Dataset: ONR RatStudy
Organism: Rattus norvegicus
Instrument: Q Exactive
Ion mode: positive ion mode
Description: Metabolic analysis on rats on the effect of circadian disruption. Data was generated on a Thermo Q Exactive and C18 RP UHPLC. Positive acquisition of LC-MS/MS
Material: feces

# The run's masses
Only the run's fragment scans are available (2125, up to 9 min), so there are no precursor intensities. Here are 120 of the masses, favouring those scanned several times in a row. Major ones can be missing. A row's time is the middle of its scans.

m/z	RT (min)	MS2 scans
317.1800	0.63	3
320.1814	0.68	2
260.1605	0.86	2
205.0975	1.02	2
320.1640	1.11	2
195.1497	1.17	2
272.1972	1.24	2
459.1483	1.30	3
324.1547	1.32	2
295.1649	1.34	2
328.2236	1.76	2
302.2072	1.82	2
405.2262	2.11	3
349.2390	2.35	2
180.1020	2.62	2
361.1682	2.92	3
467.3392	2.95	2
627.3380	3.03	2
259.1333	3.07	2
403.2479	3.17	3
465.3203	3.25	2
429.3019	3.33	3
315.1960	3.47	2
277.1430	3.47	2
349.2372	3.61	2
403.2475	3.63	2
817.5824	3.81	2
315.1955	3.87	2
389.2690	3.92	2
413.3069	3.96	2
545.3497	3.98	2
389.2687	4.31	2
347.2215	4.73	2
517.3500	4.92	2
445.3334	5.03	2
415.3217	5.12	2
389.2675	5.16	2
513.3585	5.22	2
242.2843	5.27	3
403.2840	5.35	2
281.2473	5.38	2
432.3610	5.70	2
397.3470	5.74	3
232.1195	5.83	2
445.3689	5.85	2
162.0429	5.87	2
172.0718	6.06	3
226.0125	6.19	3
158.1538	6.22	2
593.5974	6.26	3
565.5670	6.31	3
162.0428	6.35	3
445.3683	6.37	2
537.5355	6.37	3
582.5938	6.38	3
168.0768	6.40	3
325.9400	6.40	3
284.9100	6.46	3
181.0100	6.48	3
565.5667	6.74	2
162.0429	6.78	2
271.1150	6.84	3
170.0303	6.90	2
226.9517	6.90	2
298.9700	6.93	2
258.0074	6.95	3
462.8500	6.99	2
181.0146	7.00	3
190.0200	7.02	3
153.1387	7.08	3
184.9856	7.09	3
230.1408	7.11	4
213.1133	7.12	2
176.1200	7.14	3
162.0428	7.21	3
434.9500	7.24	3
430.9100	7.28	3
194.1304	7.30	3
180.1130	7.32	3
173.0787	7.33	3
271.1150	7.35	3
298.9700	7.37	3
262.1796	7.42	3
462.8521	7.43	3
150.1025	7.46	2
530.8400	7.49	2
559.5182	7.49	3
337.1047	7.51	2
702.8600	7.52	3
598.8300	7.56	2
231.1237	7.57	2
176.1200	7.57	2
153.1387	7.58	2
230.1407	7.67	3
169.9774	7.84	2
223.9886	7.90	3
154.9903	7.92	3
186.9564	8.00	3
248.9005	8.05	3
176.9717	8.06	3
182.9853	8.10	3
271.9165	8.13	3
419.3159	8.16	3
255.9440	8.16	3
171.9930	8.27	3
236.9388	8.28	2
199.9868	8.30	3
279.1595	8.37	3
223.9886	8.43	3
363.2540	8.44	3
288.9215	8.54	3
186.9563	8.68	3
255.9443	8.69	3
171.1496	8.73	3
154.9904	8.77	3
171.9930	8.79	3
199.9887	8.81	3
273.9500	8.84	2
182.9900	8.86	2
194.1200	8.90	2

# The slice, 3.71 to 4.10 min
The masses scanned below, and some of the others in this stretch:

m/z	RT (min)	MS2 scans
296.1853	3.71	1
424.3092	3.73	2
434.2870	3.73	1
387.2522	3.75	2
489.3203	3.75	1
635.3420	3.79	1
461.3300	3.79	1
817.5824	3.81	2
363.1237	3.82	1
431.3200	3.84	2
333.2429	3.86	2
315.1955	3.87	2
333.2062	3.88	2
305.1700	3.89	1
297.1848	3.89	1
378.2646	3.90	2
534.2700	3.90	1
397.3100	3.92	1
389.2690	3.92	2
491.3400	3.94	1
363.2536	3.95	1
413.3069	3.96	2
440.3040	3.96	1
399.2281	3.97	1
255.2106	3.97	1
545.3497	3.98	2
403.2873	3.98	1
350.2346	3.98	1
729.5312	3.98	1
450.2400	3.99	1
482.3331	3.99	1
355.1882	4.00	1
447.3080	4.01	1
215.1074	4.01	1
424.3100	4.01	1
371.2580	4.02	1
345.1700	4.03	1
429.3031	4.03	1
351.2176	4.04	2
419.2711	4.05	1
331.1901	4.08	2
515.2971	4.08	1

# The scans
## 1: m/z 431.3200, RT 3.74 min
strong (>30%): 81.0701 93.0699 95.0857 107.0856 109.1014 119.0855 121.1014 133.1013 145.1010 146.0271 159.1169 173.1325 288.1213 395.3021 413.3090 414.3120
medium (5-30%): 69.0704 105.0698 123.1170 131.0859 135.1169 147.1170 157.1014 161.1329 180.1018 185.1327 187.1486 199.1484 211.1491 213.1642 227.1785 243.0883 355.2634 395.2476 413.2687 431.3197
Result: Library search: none. Formula: undetermined. Mass differences fit H2O to 413.3090. Small ions: 159.1169 C12H15+, 109.1014 C8H13+, 107.0856 C8H11+, 95.0857 C7H11+, 81.0701 C6H9+.

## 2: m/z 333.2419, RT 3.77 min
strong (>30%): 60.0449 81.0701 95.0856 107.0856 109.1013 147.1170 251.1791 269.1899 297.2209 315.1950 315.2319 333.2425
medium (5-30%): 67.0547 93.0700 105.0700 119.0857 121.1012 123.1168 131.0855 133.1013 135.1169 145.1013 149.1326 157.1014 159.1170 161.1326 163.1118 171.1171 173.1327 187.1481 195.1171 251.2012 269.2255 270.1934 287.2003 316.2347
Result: Ion C21H33O3+, likely [M+H]+ of C21H32O3; structure open. Class: Steroids and steroid derivatives.
Chance of each structure for C21H32O3 [M+H]+: 14% Alfaxalone, CC(=O)C1CCC2C3CCC4CC(O)CCC4(C)C3C(=O)CC12C; 10% 5beta-dihydrodeoxycorticosterone, CC12CCC(=O)CC1CCC1C2CCC2(C)C(C(=O)CO)CCC12; 7% CC(O)C1CCC2C3C(=O)C=C4CC(O)CCC4(C)C3CCC12C; 5% oxymetholone, CC12CC(=CO)C(=O)CC1CCC1C2CCC2(C)C1CCC2(C)O; 64% other

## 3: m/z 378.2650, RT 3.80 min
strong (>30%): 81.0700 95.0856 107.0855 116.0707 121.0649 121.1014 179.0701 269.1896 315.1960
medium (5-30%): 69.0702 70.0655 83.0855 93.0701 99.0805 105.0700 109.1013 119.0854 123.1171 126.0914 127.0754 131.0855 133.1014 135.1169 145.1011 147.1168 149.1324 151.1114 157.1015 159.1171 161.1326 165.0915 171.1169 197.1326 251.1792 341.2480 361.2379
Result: The ion is C22H36NO4+. This scan alone may not settle the call.

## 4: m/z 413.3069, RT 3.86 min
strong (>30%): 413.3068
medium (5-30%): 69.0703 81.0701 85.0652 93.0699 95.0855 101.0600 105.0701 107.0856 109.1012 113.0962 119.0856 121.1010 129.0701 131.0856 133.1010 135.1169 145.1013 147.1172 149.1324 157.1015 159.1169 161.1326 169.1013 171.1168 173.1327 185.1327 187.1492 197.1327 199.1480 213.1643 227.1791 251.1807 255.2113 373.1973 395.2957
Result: Assigned product ions: 159.1169 C12H15+, 145.1013 C11H13+, 109.1012 C8H13+, 107.0856 C8H11+, 95.0855 C7H11+, 81.0701 C6H9+. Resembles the [M+H-H2O]+ spectrum of 9-acetyl-17-hydroxy-10,14-dimethyl-20-oxahexacyclo[11.9.0.0<2,10>.0<4,9>.0<14, 19>.0<19,21>]docosane (CC(=O)C12CCCCC1CC1C3CC4OC45CC(O)CCC5(C)C3CCC12C, m/z 369.2788); the precursor differs by +C2H4O. 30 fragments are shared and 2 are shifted. Ion formula C27H41O3+. The scaffold is a hypothesis.

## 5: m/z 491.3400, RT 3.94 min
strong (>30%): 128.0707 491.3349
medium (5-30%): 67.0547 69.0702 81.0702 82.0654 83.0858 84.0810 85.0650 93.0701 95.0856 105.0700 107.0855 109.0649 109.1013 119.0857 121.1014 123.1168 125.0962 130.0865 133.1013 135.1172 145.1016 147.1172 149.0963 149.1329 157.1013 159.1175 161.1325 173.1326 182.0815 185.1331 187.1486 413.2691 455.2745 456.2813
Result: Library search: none. Formula: undetermined. Small ions: 121.1014 C9H13+, 109.1013 C8H13+, 107.0855 C8H11+, 84.0810 C5H10N+, 81.0702 C6H9+. Commonly read as 84.0810 (lysine or pipecolate immonium), though other structures fit.

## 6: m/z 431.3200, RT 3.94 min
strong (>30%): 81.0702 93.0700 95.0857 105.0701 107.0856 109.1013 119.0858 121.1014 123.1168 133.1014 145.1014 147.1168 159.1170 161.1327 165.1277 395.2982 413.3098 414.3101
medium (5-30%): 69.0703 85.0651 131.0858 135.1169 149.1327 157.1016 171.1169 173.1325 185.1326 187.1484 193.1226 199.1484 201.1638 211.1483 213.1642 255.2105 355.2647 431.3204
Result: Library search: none. Ranked ion formulas (unconfirmed): C24H47O4S+, score 0.27. Mass differences fit H2O to 413.3098, 2 H2O to 395.2982. Small ions: 159.1170 C12H15+, 147.1168 C11H15+, 121.1014 C9H13+, 95.0857 C7H11+, 81.0702 C6H9+.

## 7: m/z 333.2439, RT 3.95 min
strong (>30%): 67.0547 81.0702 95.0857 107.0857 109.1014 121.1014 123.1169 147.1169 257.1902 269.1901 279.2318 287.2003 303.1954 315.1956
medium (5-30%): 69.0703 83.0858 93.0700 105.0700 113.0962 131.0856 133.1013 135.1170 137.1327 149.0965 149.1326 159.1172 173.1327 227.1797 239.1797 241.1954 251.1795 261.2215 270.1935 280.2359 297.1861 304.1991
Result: Assigned product ions: 279.2318 C18H31O2+, 81.0702 C6H9+. The ion is C21H33O3+.

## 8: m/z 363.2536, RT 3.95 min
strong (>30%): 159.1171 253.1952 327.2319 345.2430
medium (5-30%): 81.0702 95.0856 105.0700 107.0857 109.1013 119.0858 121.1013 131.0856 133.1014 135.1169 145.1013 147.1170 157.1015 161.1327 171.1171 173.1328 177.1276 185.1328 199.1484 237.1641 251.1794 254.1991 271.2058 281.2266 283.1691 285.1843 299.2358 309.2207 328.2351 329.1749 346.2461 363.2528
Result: Ion C22H35O4+, likely [M+H]+ of C22H34O4; structure open. Class: Steroids and steroid derivatives.
Chance of each structure: 12% Dinorhyocholic acid, CC(C(=O)O)C1CCC2C3C(O)C(O)C4CC(O)CCC4(C)C3CCC12C as [M+H-H2O]+; 9% CC1C(=O)OC2CC3C4CCC5CC(O)C(O)CC5(C)C4CCC3(C)C21 as [M+H]+; 8% CC(C(=O)O)C1CCC2C3CCC4CC(O)CCC4(C)C3C(=O)CC12C as [M+H]+; 7% Dinoravicholic acid, CC(C(=O)O)C1C(O)CC2C3C(O)CC4CC(O)CCC4(C)C3CCC21C as [M+H-H2O]+; 64% other

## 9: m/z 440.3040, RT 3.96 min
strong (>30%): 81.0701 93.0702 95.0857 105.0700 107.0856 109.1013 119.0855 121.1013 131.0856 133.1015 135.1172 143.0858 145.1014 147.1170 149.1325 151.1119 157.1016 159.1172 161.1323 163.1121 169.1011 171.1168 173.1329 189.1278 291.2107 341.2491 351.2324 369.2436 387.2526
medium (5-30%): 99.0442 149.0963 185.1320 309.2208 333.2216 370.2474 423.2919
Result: Assigned product ions: 147.1170 C11H15+, 145.1014 C11H13+, 133.1015 C10H13+. Ion C24H42NO6+, likely [M+NH4]+ of C24H38O6; structure open.

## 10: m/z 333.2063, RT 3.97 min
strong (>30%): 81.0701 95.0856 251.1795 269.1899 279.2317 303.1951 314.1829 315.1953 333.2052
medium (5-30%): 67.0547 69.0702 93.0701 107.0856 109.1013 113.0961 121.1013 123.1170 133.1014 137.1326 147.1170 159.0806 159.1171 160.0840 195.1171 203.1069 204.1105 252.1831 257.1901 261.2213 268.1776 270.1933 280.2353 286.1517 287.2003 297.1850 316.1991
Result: Assigned ions: 315.1953 C20H27O3+, 269.1899 C19H25O+. The ion is C20H29O4+.

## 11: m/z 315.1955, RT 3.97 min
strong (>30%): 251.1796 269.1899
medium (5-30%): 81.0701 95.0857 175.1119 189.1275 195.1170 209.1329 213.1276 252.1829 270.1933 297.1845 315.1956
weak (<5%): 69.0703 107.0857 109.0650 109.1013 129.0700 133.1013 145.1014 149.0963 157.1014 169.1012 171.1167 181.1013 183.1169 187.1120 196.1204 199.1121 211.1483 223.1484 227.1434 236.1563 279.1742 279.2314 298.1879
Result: Fragments: 269.1899 C19H25O+, 251.1796 C19H23+. The ion is C20H27O3+. Class: Prenol lipids.

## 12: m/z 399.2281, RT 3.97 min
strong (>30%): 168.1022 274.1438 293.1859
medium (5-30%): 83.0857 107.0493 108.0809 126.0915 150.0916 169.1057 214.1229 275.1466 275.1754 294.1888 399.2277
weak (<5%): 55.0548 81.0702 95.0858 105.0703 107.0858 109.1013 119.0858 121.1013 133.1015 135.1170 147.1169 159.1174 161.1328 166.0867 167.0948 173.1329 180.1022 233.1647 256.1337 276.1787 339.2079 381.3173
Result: Assigned ions: 293.1859 C16H25N2O3+, 274.1438 C16H20NO3+, 168.1022 C9H14NO2+, 107.0493 C7H7O+. Ion C23H31N2O4+, likely [M+H]+ of C23H30N2O4; structure open.

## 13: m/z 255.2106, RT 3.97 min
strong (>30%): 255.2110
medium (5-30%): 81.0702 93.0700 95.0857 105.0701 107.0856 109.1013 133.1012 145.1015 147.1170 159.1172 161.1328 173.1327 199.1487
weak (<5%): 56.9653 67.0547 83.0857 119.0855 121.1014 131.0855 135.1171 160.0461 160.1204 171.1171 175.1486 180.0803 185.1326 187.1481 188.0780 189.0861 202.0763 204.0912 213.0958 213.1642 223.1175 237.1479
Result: Assigned product ions: 173.1327 C13H17+, 159.1172 C12H15+, 147.1170 C11H15+, 145.1015 C11H13+, 105.0701 C8H9+, 81.0702 C6H9+. The ion is C19H27+. Class: Steroids and steroid derivatives.

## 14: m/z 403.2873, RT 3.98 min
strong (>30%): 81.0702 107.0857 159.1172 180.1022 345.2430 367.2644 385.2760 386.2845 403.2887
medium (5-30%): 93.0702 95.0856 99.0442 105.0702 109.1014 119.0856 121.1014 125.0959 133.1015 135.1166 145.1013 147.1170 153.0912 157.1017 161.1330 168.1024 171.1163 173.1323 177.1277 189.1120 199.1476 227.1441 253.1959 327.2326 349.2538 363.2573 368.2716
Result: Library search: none. Formula: undetermined. Mass differences fit H2O to 385.2760. Small ions: 159.1172 C12H15+, 109.1014 C8H13+, 107.0857 C8H11+, 95.0856 C7H11+, 81.0702 C6H9+.

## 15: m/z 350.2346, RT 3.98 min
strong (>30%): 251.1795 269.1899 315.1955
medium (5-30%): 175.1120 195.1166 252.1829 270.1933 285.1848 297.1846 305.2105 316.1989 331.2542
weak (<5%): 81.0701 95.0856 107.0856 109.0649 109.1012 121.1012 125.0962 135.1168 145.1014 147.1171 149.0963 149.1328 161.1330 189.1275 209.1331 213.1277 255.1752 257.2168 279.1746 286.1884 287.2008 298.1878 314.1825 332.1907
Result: Assigned product ions: 315.1955 C20H27O3+, 305.2105 C19H29O3+, 297.1846 C20H25O2+, 285.1848 C19H25O2+, 269.1899 C19H25O+, 251.1795 C19H23+. [M+NH4]+ of C20H28O4; a weak lead is CC(C)(O)c1ccc2c(c1)C(O)CC1C(C)(C(=O)O)CCCC21C or something close to it.
Chance of each structure for C20H28O4 [M+NH4]+: 28% CC(C)(O)c1ccc2c(c1)C(O)CC1C(C)(C(=O)O)CCCC21C; 12% CC(CO)c1ccc2c(c1)C(O)CC1C(C)(C(=O)O)CCCC21C; 5% 1beta,7beta-Dihydroxydehydroabietic acid, CC(C)c1ccc2c(c1)C(O)CC1C(C)(C(=O)O)CCC(O)C21C; 3% CC(C)(O)c1ccc2c(c1)CCC1C(C)(C(=O)O)CCC(O)C21C; 3% CC(O)(CO)c1ccc2c(c1)CCC1C(C)(C(=O)O)CCCC21C; 49% other

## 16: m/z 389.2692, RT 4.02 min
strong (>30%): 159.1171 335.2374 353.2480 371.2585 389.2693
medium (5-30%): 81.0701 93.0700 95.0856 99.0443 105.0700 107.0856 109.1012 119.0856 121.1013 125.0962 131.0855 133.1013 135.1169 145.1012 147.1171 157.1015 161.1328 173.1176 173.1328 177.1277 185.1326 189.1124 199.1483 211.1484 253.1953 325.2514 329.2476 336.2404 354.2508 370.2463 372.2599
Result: Assigned ions: 371.2585 C24H35O3+, 353.2480 C24H33O2+. The ion is C24H37O4+. Class: Steroids and steroid derivatives.

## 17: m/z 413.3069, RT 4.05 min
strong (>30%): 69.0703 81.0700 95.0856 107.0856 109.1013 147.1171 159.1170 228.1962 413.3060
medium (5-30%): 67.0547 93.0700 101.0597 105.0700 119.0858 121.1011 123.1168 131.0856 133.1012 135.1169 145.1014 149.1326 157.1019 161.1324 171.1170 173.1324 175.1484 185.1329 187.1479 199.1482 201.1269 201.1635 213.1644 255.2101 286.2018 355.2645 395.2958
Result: The ion is C27H41O3+. Possibly formed in the source.

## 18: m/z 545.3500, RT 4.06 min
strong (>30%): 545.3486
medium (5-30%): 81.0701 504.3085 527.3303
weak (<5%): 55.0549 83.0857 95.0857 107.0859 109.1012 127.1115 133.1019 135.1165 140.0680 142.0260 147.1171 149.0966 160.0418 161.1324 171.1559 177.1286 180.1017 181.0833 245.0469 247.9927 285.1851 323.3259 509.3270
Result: Tentative composition C32H49O7+. This scan alone may not settle the call.

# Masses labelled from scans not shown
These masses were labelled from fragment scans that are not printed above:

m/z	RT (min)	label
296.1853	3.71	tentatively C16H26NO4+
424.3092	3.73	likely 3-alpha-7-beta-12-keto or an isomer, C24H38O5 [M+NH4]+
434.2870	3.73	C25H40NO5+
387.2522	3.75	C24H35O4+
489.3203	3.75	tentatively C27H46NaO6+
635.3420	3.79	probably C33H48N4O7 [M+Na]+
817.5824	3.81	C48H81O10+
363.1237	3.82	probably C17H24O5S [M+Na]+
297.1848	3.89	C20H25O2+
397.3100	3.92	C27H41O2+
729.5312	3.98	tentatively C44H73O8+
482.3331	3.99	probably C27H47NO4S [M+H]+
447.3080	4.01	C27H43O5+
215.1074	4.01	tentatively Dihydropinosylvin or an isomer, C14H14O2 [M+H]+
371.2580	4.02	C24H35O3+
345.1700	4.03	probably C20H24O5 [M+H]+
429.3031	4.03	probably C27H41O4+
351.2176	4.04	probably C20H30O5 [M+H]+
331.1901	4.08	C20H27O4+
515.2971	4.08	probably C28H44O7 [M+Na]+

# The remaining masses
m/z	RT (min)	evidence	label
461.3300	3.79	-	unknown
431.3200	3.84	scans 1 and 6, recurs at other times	unknown (perhaps background, or a peak's tail)
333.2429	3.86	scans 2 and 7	probably C21H32O3 [M+H]+
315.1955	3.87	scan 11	C20H27O3+
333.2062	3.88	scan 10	C20H29O4+
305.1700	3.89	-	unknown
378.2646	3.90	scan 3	probably C22H36NO4+
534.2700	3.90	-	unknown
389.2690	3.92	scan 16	C24H37O4+
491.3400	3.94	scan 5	unknown
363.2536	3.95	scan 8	probably C22H34O4 [M+H]+
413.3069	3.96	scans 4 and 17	C27H41O3+
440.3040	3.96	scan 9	probably C24H38O6 [M+NH4]+
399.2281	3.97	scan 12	probably C23H30N2O4 [M+H]+
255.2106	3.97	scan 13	C19H27+
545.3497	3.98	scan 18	tentatively C32H49O7+
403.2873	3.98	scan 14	unknown
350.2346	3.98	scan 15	tentatively CC(C)(O)c1ccc2c(c1)C(O)CC1C(C)(C(=O)O)CCCC21C or an isomer, C20H28O4 [M+NH4]+
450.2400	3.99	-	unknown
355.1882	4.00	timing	probably [M+Na]+ of the molecule that gives 350.2346 (C20H28O4)
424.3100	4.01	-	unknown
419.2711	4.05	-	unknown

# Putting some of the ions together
- At 3.98 min, 2 masses probably come from one molecule, tentatively CC(C)(O)c1ccc2c(c1)C(O)CC1C(C)(C(=O)O)CCCC21C or an isomer (C20H28O4): 350.2346 [M+NH4]+ and 355.1882 [M+Na]+.